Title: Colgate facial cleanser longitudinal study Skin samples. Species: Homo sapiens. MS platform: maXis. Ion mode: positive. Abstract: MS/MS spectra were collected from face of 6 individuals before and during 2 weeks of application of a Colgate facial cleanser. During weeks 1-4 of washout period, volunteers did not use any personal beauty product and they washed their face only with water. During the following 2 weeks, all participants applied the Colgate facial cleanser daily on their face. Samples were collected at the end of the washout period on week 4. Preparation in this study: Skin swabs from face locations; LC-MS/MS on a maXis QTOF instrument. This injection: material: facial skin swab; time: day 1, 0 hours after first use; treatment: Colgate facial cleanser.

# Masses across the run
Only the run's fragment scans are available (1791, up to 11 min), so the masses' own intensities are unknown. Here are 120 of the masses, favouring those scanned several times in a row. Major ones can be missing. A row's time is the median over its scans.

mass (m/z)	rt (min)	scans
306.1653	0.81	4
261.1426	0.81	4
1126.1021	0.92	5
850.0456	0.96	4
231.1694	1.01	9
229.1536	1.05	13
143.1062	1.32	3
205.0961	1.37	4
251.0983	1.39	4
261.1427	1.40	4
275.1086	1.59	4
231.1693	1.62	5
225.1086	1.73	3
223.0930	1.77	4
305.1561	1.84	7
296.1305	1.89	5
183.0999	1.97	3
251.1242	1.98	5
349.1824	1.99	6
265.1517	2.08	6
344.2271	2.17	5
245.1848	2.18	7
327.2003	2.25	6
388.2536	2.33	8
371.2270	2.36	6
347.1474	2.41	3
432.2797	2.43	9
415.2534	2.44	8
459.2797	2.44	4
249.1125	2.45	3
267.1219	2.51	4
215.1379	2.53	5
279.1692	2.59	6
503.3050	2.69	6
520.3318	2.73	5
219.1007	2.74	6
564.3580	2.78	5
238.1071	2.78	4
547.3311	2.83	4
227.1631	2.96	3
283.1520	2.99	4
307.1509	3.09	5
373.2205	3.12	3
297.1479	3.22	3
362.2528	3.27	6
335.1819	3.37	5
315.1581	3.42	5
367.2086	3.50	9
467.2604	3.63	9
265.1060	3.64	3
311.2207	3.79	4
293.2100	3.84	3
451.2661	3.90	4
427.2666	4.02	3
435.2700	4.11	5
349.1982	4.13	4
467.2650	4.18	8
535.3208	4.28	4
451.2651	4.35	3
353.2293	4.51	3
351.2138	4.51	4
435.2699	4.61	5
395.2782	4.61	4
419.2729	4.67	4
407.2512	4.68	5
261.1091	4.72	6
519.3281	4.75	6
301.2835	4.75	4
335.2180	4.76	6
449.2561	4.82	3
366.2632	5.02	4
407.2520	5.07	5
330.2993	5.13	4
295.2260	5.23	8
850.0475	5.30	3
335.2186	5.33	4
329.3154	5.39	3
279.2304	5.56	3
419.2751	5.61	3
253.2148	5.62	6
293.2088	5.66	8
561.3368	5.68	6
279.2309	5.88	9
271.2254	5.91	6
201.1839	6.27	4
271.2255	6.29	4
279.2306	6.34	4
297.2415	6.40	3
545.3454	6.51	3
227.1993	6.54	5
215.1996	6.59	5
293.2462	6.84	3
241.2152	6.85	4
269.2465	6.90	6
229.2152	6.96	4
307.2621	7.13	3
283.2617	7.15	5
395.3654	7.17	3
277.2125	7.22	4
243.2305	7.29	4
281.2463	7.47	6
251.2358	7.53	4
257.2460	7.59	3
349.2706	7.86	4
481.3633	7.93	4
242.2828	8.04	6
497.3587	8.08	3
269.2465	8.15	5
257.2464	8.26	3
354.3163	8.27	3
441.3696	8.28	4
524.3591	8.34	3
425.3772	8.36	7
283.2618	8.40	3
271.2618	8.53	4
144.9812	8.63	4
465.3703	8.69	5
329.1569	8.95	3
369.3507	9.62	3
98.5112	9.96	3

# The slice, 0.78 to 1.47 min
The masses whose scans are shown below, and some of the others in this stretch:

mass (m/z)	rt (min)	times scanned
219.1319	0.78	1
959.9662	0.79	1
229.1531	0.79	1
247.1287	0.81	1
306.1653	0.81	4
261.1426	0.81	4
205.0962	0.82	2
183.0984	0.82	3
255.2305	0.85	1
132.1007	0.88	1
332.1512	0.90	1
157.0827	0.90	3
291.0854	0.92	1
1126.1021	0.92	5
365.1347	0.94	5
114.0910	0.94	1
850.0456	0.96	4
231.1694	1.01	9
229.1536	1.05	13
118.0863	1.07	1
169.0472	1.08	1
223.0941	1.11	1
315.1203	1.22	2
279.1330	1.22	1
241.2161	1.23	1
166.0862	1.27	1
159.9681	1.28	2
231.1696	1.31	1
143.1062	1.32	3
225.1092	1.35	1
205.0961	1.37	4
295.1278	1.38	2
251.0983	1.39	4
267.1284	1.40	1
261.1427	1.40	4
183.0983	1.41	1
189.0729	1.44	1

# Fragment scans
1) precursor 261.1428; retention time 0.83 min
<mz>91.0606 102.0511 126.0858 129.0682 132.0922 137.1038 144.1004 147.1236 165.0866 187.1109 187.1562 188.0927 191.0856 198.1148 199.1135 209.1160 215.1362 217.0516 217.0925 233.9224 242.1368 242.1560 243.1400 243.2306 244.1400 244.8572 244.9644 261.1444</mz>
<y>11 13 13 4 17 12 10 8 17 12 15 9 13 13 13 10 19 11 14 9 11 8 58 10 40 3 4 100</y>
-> Tentative composition C11H21N2O5+. This scan alone may not settle the call.

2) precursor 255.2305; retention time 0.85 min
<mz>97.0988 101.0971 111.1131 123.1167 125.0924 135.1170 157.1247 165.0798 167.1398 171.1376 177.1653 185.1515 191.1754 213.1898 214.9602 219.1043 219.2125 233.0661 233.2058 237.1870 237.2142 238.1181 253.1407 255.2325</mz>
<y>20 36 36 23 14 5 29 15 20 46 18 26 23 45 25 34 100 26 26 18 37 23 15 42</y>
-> Ion C16H31O2+, likely [M+H]+ of C16H30O2; structure open. Some main peaks are unassigned, so the spectrum may be mixed.

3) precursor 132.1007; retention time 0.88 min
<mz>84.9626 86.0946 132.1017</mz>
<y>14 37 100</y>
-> Tentative composition C6H14NO2+. This scan alone may not settle the call.

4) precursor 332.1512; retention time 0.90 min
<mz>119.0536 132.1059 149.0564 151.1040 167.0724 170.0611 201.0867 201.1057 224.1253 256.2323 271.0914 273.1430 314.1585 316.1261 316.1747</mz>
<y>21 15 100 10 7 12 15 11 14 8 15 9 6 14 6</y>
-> Tentative composition C18H22NO5+. This scan alone may not settle the call. Some main peaks are unassigned, so the spectrum may be mixed.

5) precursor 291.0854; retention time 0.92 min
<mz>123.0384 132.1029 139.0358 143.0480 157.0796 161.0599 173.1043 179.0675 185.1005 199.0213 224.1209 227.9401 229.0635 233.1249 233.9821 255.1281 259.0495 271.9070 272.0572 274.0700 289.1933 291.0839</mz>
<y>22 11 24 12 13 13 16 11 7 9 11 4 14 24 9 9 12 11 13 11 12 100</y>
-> Ion formula C15H15O6+; adduct and structure open. This scan alone may not settle the call. Some main peaks are unassigned, so the spectrum may be mixed.

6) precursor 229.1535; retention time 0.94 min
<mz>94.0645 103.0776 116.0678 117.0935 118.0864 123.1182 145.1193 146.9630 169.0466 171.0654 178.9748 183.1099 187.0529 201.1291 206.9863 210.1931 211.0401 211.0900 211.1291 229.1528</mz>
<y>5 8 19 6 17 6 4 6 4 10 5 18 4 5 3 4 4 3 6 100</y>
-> Ion formula C11H21N2O3+; adduct and structure open. This scan alone may not settle the call.

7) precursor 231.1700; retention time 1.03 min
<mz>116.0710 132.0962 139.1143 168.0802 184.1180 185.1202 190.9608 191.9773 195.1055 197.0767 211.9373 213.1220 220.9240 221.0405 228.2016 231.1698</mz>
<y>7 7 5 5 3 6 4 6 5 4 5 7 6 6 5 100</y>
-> Tentative composition C11H23N2O3+. This scan alone may not settle the call.

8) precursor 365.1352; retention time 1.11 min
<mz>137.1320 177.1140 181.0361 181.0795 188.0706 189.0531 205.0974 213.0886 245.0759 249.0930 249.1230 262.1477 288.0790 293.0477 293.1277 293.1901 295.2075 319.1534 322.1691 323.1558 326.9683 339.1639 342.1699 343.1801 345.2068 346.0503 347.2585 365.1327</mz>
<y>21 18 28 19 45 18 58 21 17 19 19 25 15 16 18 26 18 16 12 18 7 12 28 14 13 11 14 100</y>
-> Tentative composition C20H22NaO5+. This ion alone may not settle the call. Some main peaks are unassigned, so the spectrum may be mixed.

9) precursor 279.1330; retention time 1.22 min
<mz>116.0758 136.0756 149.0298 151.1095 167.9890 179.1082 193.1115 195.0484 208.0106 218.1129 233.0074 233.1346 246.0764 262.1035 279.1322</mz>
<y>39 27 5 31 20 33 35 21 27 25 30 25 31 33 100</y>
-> Tentative composition C14H19N2O4+. This scan alone may not settle the call.

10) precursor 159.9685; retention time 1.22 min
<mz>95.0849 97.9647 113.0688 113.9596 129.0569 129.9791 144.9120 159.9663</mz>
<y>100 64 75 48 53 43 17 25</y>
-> Tentative composition C4H2NO4S+. This scan alone may not settle the call.

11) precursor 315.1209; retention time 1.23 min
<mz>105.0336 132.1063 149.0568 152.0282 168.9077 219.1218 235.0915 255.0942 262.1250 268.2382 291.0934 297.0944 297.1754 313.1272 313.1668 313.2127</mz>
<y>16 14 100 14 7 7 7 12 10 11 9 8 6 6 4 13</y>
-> Ion formula C18H19O5+; adduct and structure open. This scan alone may not settle the call. Some main peaks are unassigned, so the spectrum may be mixed.

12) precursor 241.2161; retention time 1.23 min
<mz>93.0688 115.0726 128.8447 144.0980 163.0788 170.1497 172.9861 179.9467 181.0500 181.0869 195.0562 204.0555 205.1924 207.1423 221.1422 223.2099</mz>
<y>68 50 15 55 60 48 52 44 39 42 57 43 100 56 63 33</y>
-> Tentative composition C15H29O2+. Some main peaks are unassigned, so the spectrum may be mixed.

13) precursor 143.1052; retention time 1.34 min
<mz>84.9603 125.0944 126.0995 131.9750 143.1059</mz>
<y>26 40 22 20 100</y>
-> Tentative composition C8H15O2+.

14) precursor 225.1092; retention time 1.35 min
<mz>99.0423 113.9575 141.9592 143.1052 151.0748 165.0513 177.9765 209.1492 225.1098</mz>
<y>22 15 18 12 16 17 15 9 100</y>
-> Tentative composition C10H18NaO4+.
Assigned peaks: 99.0423 C3H8NaO2+; 143.1052 C8H15O2+ loss of C2H3NaO2; 151.0748 C9H11O2+; 165.0513 C7H10NaO3+ loss of C3H8O; 225.1098 C10H18NaO4+ (precursor)

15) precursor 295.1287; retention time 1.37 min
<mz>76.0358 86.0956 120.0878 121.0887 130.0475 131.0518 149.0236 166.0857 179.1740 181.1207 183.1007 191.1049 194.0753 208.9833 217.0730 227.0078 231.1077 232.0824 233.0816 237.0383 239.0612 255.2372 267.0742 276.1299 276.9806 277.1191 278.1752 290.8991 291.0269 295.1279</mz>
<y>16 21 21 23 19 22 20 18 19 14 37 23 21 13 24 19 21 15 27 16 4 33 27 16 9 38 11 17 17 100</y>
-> Tentative composition C14H19N2O5+. This scan alone may not settle the call.

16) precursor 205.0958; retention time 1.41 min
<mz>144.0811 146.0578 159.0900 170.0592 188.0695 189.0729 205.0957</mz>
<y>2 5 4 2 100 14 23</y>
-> Likely Tryptophan, NC(Cc1c[nH]c2ccccc12)C(=O)O (C11H12N2O2, [M+H]+). Class: Indoles and derivatives.
Assigned peaks: 188.0695 C11H10NO2+ loss of NH3; 205.0957 C11H13N2O2+ (precursor)
Candidates for C11H12N2O2 [M+H]+, with the chance of each: Tryptophan, NC(Cc1c[nH]c2ccccc12)C(=O)O 78%; something else 22%

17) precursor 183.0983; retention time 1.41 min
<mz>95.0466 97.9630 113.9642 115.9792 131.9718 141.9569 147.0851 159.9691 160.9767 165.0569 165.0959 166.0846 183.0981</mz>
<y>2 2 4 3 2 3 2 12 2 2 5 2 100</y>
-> Tentative composition C6H11N6O+. This scan alone may not settle the call.

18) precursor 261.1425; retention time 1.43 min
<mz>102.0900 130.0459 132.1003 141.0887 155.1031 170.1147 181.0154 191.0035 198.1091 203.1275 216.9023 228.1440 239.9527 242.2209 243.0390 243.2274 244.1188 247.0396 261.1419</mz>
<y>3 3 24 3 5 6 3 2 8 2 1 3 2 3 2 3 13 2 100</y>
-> Ion formula C11H21N2O5+; adduct and structure open. This scan alone may not settle the call.

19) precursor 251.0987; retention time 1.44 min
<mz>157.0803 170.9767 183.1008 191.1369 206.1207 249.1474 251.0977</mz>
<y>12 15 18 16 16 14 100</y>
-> Tentative composition C10H16N2NaO4+. This scan alone may not settle the call.

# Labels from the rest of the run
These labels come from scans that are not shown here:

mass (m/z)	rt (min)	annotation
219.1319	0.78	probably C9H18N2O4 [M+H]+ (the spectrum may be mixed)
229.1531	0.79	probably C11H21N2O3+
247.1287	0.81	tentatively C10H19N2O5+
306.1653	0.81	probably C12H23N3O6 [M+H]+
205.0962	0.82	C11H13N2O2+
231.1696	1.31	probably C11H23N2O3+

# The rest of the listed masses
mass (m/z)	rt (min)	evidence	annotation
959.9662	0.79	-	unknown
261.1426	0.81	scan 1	tentatively C11H21N2O5+
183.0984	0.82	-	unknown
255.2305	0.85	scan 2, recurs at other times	probably C16H30O2 [M+H]+ (the spectrum may be mixed) (perhaps background, or a peak's tail)
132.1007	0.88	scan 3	tentatively C6H14NO2+
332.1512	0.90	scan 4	tentatively C18H22NO5+ (the spectrum may be mixed)
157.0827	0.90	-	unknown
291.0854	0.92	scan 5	probably C15H15O6+ (the spectrum may be mixed)
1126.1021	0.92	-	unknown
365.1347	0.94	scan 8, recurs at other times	tentatively C20H22NaO5+ (the spectrum may be mixed) (perhaps background, or a peak's tail)
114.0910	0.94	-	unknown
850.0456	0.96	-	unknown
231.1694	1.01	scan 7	tentatively C11H23N2O3+
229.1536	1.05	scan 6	probably C11H21N2O3+
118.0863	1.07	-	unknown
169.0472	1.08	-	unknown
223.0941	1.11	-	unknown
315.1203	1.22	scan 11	probably C18H19O5+ (the spectrum may be mixed)
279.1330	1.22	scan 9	tentatively C14H19N2O4+
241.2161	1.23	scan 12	tentatively C15H29O2+ (the spectrum may be mixed)
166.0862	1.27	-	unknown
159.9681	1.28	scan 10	tentatively C4H2NO4S+
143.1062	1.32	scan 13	tentatively C8H15O2+
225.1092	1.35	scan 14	tentatively C10H18NaO4+
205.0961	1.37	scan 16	likely Tryptophan, C11H12N2O2 [M+H]+
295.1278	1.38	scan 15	tentatively C14H19N2O5+
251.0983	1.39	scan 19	tentatively C10H16N2NaO4+
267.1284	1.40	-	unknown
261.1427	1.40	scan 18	probably C11H21N2O5+
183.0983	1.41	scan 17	tentatively C6H11N6O+
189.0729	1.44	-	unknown